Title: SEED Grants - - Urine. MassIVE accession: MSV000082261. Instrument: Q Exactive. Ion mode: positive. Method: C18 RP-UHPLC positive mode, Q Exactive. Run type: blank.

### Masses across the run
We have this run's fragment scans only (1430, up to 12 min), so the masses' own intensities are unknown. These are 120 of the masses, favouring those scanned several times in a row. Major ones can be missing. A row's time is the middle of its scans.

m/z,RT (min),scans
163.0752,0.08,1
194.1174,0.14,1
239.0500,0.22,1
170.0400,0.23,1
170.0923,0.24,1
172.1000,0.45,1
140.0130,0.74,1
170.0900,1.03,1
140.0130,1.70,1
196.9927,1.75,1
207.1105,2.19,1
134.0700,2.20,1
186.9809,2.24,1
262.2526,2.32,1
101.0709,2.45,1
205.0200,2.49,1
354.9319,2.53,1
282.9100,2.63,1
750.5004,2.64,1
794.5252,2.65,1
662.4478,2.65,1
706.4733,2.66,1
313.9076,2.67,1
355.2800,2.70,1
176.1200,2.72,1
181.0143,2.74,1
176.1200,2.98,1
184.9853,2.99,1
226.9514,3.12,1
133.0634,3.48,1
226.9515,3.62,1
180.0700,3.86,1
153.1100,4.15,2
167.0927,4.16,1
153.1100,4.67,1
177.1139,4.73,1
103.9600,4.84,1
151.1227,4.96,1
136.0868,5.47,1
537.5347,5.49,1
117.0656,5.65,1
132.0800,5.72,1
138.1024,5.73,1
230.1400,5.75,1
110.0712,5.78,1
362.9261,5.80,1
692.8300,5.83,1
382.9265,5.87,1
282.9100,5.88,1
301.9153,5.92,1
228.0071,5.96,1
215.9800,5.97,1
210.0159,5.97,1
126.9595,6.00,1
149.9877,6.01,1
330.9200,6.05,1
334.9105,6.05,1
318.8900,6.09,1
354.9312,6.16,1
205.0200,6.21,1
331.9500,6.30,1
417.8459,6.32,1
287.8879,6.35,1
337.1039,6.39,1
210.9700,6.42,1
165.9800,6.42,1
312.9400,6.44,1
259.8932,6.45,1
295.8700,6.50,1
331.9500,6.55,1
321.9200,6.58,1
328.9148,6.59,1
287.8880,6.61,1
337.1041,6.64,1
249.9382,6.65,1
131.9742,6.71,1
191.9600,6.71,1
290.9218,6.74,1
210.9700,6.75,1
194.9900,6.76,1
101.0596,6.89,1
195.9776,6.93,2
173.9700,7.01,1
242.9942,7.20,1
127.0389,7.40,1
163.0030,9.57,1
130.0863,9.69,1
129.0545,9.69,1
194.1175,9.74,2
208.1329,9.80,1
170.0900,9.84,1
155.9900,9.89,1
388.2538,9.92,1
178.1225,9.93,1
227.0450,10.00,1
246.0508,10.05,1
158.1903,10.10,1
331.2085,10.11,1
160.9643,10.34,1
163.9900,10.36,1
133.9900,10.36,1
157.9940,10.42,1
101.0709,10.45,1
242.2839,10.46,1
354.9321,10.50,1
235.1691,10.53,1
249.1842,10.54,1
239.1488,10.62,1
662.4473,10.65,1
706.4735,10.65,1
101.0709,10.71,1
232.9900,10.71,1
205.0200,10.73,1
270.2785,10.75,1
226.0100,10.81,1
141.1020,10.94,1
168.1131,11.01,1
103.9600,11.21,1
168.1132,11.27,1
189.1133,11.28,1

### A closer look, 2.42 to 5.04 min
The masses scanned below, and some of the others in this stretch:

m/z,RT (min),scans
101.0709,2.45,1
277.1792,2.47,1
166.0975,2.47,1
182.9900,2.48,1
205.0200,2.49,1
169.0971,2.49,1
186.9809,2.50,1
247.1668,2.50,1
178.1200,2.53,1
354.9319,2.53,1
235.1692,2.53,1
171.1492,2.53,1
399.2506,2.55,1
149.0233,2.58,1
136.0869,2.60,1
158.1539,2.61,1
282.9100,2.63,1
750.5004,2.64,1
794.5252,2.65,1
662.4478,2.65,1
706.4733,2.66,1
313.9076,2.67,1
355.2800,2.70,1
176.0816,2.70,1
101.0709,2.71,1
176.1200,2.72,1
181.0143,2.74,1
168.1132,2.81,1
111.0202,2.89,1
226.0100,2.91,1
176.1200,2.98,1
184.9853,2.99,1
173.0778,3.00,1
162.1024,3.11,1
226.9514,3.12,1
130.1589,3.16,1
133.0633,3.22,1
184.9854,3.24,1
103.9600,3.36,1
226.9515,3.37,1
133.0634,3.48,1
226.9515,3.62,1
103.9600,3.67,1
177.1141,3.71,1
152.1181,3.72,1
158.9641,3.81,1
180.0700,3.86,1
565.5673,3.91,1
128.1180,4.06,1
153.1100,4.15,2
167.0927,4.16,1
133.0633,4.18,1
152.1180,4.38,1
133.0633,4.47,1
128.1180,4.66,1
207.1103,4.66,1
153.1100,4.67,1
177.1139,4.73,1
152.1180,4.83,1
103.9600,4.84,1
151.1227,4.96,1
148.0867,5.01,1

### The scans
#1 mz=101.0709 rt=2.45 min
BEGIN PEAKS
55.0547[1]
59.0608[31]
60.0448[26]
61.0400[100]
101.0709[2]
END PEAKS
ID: Ion formula probably C4H9N2O+.
Peak assignments:
- m/z 101.0709 C4H9N2O+ (precursor)
- m/z 60.0448 C2H6NO+
- m/z 59.0608 C2H7N2+

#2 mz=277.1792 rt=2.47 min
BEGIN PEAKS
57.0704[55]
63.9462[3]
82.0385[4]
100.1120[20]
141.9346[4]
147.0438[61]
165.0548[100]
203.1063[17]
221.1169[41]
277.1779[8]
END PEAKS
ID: Tentatively 3,5-Di-tert-butyl-4-hydroxycinnamic acid, (E)-, CC(C)(C)c1cc(C=CC(=O)O)cc(C(C)(C)C)c1O or a related isomer (C17H24O3, [M+H]+). Class: Cinnamic acids and derivatives.
Candidates for C17H24O3 [M+H]+, with the chance of each:
- 3,5-Di-tert-butyl-4-hydroxycinnamic acid, (E)-, CC(C)(C)c1cc(C=CC(=O)O)cc(C(C)(C)C)c1O, p=41%
- 6,8-ditert-butyl-2-hydroxy-2,3-dihydrochromen-4-one, CC(C)(C)c1cc2c(c(C(C)(C)C)c1)OC(O)CC2=O, p=4%
- other, p=55%
Peak assignments:
- m/z 277.1779 C17H25O3+ (precursor)
- m/z 221.1169 C13H17O3+
- m/z 203.1063 C13H15O2+
- m/z 165.0548 C9H9O3+
- m/z 147.0438 C9H7O2+
- m/z 57.0704 C4H9+

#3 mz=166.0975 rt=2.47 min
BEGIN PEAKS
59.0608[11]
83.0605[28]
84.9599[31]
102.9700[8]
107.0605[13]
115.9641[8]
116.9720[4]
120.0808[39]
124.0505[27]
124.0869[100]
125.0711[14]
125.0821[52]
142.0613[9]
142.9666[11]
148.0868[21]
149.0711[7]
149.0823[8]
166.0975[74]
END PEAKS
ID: Likely formula C8H11N3O ([M+H]+, ion C8H12N3O+).
Candidates for C8H11N3O [M+H]+, with the chance of each:
- CC(=O)Nc1cc(C)cc(N)n1 (in silico), p=4%
- CC(=O)Nc1c(N)cccc1N (in silico), p=3%
- CC(=O)Nc1ccc(C)c(N)n1 (in silico), p=3%
- other, p=90%
Peak assignments:
- m/z 166.0975 C8H12N3O+ (precursor)
- m/z 149.0711 C8H9N2O+
- m/z 148.0868 C8H10N3+
- m/z 125.0711 C6H9N2O+
- m/z 124.0869 C6H10N3+
- m/z 124.0505 C5H6N3O+
- m/z 107.0605 C6H7N2+
- m/z 83.0605 C4H7N2+
- m/z 59.0608 C2H7N2+

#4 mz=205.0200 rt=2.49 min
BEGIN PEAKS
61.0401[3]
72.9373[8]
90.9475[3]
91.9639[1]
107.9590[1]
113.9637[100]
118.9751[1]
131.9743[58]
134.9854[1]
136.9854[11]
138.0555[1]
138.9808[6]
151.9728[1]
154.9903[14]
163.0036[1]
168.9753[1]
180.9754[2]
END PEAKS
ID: Likely inorganic or metal-containing ion.

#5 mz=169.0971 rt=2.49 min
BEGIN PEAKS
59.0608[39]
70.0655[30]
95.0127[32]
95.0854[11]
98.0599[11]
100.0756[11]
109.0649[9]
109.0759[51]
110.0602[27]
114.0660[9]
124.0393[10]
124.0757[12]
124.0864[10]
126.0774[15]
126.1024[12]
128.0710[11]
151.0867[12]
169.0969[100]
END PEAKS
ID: Likely formula C8H12N2O2 ([M+H]+, ion C8H13N2O2+).
Candidates for C8H12N2O2 [M+H]+, with the chance of each:
- N-(3-aminopropyl)furan-2-carboxamide, NCCCNC(=O)c1ccco1, p=38%
- other, p=62%
Peak assignments:
- m/z 169.0969 C8H13N2O2+ (precursor)
- m/z 151.0867 C8H11N2O+
- m/z 128.0710 C6H10NO2+
- m/z 124.0757 C7H10NO+
- m/z 124.0393 C6H6NO2+
- m/z 110.0602 C6H8NO+
- m/z 109.0759 C6H9N2+
- m/z 109.0649 C7H9O+
- m/z 100.0756 C5H10NO+
- m/z 98.0599 C5H8NO+
- m/z 95.0854 C7H11+
- m/z 95.0127 C5H3O2+
- m/z 70.0655 C4H8N+
- m/z 59.0608 C2H7N2+

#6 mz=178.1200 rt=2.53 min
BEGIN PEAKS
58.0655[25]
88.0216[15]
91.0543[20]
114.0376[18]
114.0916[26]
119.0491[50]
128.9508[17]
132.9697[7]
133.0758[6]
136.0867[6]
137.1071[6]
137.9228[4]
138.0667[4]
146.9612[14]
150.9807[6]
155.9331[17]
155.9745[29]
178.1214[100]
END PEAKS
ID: Likely formula C11H15NO ([M+H]+, ion C11H16NO+).

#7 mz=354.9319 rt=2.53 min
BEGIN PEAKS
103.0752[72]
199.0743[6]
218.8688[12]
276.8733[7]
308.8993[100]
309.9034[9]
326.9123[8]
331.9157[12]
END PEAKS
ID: Likely inorganic or metal-containing ion.

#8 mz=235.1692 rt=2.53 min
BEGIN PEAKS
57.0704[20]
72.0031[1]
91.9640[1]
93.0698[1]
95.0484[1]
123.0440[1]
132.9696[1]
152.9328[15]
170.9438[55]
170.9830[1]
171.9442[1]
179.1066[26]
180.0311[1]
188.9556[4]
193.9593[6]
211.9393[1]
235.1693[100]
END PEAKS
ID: Ion formula probably C15H23O2+.

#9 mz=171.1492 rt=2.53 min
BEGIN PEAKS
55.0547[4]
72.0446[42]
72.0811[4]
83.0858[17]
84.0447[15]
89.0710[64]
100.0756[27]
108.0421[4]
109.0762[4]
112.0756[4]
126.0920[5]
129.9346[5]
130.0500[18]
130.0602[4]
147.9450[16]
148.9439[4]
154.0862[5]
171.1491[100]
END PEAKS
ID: Tentatively 3-Cyclohexyl-1,1-dimethylurea, CN(C)C(=O)NC1CCCCC1 or a related isomer (C9H18N2O, [M+H]+).
Candidates for C9H18N2O [M+H]+, with the chance of each:
- 3-Cyclohexyl-1,1-dimethylurea, CN(C)C(=O)NC1CCCCC1, p=28%
- other, p=72%
Peak assignments:
- m/z 171.1491 C9H19N2O+ (precursor)
- m/z 126.0920 C7H12NO+
- m/z 112.0756 C6H10NO+
- m/z 109.0762 C6H9N2+
- m/z 100.0756 C5H10NO+
- m/z 89.0710 C3H9N2O+
- m/z 84.0447 C4H6NO+
- m/z 83.0858 C6H11+
- m/z 72.0811 C4H10N+
- m/z 72.0446 C3H6NO+
- m/z 55.0547 C4H7+

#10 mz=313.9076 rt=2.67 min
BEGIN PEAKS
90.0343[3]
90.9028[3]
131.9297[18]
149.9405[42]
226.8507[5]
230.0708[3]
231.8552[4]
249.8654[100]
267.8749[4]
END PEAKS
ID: Likely inorganic or metal-containing ion.

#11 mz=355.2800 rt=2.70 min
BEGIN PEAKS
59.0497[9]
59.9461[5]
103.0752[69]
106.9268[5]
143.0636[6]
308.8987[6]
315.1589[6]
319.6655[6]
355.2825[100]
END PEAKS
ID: Low-mass fragments fit 103.0752 C5H11O2+, 59.0497 C3H7O+.

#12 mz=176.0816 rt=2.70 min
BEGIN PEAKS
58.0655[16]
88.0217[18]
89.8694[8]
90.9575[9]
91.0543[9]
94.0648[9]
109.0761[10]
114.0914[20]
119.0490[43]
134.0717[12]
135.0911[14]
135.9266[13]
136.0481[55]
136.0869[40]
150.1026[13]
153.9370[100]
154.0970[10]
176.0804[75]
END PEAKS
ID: Ion formula probably C9H10N3O+. The call may need more than this one scan.

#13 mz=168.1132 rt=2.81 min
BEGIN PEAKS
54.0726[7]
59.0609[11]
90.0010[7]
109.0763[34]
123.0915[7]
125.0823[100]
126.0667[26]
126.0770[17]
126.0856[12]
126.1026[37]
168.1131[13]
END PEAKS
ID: The ion is C8H14N3O+.

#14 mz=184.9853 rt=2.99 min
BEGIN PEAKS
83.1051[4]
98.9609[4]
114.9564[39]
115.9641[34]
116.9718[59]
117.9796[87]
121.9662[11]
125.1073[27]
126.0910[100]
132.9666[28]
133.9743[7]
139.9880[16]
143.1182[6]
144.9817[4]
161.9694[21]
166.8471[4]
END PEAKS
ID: Likely inorganic or metal-containing ion.

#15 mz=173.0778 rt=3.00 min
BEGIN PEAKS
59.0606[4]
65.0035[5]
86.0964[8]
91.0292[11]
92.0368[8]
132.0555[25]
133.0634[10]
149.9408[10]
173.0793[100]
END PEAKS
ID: Not annotated.

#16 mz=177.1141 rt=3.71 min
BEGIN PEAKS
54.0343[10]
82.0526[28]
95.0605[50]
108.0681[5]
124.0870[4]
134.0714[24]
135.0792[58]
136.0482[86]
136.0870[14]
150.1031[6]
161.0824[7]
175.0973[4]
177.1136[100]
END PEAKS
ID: Ion formula probably C9H13N4+.
Peak assignments:
- m/z 177.1136 C9H13N4+ (precursor)
- m/z 161.0824 C8H9N4+
- m/z 150.1031 C8H12N3+
- m/z 136.0870 C7H10N3+
- m/z 135.0792 C7H9N3+•
- m/z 134.0714 C7H8N3+
- m/z 124.0870 C6H10N3+
- m/z 95.0605 C5H7N2+
- m/z 54.0343 C3H4N+

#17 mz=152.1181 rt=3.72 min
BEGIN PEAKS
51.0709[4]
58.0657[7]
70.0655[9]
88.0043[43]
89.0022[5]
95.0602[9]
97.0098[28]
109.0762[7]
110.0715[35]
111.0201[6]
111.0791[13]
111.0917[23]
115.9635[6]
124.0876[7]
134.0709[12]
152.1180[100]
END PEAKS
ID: The ion is C8H14N3+. This scan alone may not settle the call.
Peak assignments:
- m/z 152.1180 C8H14N3+ (precursor)
- m/z 124.0876 C6H10N3+
- m/z 111.0917 C6H11N2+
- m/z 110.0715 C5H8N3+
- m/z 109.0762 C6H9N2+
- m/z 95.0602 C5H7N2+
- m/z 70.0655 C4H8N+
- m/z 58.0657 C3H8N+

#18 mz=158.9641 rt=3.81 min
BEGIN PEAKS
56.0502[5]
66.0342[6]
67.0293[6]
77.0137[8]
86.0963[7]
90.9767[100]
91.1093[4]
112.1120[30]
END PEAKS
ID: Unassigned.

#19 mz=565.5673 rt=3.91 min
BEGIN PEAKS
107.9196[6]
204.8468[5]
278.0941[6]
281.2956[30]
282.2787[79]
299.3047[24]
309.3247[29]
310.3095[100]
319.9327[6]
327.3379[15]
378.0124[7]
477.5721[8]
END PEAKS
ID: Tentatively N-[2-(hexadecanoylamino)ethyl]octadecanamide, CCCCCCCCCCCCCCCCCC(=O)NCCNC(=O)CCCCCCCCCCCCCCC or a related isomer (C36H72N2O2, [M+H]+). Class: Fatty Acyls.
Candidates for C36H72N2O2 [M+H]+, with the chance of each:
- N-[2-(hexadecanoylamino)ethyl]octadecanamide, CCCCCCCCCCCCCCCCCC(=O)NCCNC(=O)CCCCCCCCCCCCCCC, p=42%
- other, p=58%
Peak assignments:
- m/z 327.3379 C20H43N2O+
- m/z 310.3095 C20H40NO+
- m/z 299.3047 C18H39N2O+
- m/z 282.2787 C18H36NO+
- m/z 281.2956 C18H37N2+

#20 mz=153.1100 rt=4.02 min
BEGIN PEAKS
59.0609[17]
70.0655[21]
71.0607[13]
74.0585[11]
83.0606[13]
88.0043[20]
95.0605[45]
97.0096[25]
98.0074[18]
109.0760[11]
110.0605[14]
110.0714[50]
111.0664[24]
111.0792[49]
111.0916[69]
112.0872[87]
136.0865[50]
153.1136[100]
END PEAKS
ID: Low-mass fragments fit 71.0607 C3H7N2+, 70.0655 C4H8N+, 59.0609 C2H7N2+.

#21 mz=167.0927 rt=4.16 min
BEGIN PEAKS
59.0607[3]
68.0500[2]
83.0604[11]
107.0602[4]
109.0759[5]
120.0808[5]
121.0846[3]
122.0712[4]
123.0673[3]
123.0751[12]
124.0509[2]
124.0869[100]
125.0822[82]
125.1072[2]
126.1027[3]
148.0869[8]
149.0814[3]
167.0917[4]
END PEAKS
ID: Likely formula C7H10N4O ([M+H]+, ion C7H11N4O+).
Candidates for C7H10N4O [M+H]+, with the chance of each:
- N-(2-amino-6-methylpyrimidin-4-yl)acetamide, CC(=O)Nc1cc(C)nc(N)n1, p=15%
- CC(=O)Nc1nc(C)nc(C)n1 (in silico), p=5%
- other, p=80%
Peak assignments:
- m/z 167.0917 C7H11N4O+ (precursor)
- m/z 125.0822 C5H9N4+
- m/z 124.0869 C6H10N3+
- m/z 122.0712 C6H8N3+
- m/z 109.0759 C6H9N2+
- m/z 83.0604 C4H7N2+

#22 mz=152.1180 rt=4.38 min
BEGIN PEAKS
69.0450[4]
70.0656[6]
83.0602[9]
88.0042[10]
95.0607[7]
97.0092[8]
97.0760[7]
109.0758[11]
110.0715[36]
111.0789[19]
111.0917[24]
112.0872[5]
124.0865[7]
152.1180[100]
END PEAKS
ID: The ion is C8H14N3+.
Peak assignments:
- m/z 152.1180 C8H14N3+ (precursor)
- m/z 124.0865 C6H10N3+
- m/z 112.0872 C5H10N3+
- m/z 111.0917 C6H11N2+
- m/z 110.0715 C5H8N3+
- m/z 109.0758 C6H9N2+
- m/z 97.0760 C5H9N2+
- m/z 95.0607 C5H7N2+
- m/z 83.0602 C4H7N2+
- m/z 70.0656 C4H8N+
- m/z 69.0450 C3H5N2+

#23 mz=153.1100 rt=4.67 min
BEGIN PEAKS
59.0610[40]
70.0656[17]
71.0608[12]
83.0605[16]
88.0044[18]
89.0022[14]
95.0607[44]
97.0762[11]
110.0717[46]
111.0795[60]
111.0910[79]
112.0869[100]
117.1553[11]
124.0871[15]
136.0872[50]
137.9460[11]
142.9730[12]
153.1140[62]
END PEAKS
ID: Low-mass fragments fit 71.0608 C3H7N2+, 70.0656 C4H8N+, 59.0610 C2H7N2+.

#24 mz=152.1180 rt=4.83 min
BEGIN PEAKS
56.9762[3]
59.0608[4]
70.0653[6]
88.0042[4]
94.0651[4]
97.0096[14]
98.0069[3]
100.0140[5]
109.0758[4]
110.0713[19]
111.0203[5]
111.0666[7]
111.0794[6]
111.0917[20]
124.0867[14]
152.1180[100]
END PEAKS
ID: The ion is C8H14N3+.
Peak assignments:
- m/z 152.1180 C8H14N3+ (precursor)
- m/z 124.0867 C6H10N3+
- m/z 111.0917 C6H11N2+
- m/z 110.0713 C5H8N3+
- m/z 109.0758 C6H9N2+
- m/z 94.0651 C6H8N+
- m/z 70.0653 C4H8N+
- m/z 59.0608 C2H7N2+

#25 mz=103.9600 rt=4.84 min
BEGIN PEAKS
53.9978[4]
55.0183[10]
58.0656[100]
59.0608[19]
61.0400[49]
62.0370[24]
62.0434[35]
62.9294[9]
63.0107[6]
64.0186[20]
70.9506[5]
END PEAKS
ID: Unknown.

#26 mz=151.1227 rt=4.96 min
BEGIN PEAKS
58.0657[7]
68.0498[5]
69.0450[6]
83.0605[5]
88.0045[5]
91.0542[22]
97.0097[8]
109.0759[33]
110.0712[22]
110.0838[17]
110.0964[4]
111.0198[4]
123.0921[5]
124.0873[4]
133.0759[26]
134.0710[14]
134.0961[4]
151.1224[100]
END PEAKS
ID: The ion is C9H15N2+.
Peak assignments:
- m/z 151.1224 C9H15N2+ (precursor)
- m/z 134.0961 C9H12N+
- m/z 123.0921 C7H11N2+
- m/z 110.0964 C7H12N+
- m/z 109.0759 C6H9N2+
- m/z 91.0542 C7H7+
- m/z 83.0605 C4H7N2+
- m/z 69.0450 C3H5N2+
- m/z 68.0498 C4H6N+
- m/z 58.0657 C3H8N+

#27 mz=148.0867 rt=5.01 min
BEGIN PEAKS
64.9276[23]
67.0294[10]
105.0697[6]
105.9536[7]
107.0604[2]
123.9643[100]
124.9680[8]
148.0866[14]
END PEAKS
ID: Ion formula probably C8H10N3+. Some main peaks are unassigned, so the spectrum may be mixed.

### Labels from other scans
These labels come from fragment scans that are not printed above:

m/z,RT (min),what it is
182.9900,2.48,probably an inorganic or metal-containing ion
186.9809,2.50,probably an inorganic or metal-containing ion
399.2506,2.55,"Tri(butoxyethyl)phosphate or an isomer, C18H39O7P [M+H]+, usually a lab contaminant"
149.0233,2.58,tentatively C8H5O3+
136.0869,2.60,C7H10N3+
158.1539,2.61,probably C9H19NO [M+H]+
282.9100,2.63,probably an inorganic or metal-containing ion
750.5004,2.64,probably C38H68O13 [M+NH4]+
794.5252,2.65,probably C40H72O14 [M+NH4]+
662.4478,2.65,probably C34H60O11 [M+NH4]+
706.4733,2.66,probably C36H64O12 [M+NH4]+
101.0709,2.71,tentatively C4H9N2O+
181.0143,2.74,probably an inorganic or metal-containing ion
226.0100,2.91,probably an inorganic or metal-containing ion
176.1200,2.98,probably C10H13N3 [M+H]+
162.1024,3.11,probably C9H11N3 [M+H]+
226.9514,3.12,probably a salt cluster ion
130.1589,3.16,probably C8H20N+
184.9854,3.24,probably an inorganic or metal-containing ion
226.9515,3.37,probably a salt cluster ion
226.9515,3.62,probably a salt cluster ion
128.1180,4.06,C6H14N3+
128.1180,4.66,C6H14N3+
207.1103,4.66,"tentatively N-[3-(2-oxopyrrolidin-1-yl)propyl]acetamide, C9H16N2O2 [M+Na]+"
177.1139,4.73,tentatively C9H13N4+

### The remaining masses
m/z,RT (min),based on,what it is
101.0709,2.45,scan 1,tentatively C4H9N2O+
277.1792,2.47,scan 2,"tentatively 3,5-Di-tert-butyl-4-hydroxycinnamic acid, (E)- or an isomer, C17H24O3 [M+H]+, usually a lab contaminant"
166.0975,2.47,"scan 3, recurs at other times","probably C8H11N3O [M+H]+ (perhaps background, or a peak's tail)"
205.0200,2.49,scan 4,probably an inorganic or metal-containing ion
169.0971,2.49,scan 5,probably C8H12N2O2 [M+H]+
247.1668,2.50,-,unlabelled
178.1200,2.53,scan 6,probably C11H15NO [M+H]+
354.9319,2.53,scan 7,probably an inorganic or metal-containing ion
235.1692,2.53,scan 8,tentatively C15H23O2+
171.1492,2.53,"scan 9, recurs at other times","tentatively 3-Cyclohexyl-1,1-dimethylurea or an isomer, C9H18N2O [M+H]+ (perhaps background, or a peak's tail)"
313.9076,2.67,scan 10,probably an inorganic or metal-containing ion
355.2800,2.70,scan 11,unlabelled
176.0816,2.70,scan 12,tentatively C9H10N3O+
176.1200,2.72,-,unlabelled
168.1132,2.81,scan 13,probably C8H14N3O+
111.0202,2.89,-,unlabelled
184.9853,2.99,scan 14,probably an inorganic or metal-containing ion
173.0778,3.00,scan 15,unlabelled
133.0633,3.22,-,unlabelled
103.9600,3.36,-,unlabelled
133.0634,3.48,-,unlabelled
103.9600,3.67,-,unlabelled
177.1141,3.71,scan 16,tentatively C9H13N4+
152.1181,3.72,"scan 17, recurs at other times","probably C8H14N3+ (perhaps background, or a peak's tail)"
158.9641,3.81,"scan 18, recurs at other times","unlabelled (perhaps background, or a peak's tail)"
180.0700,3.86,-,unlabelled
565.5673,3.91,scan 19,"tentatively N-[2-(hexadecanoylamino)ethyl]octadecanamide or an isomer, C36H72N2O2 [M+H]+, usually a lab contaminant"
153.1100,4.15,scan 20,unlabelled
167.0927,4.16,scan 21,probably C7H10N4O [M+H]+
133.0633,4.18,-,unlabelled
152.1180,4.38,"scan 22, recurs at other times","C8H14N3+ (perhaps background, or a peak's tail)"
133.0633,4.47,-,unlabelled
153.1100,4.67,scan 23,unlabelled
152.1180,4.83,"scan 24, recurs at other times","C8H14N3+ (perhaps background, or a peak's tail)"
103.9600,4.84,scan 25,unlabelled
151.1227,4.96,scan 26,C9H15N2+
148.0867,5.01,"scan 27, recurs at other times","tentatively C8H10N3+ (the spectrum may be mixed) (perhaps background, or a peak's tail)"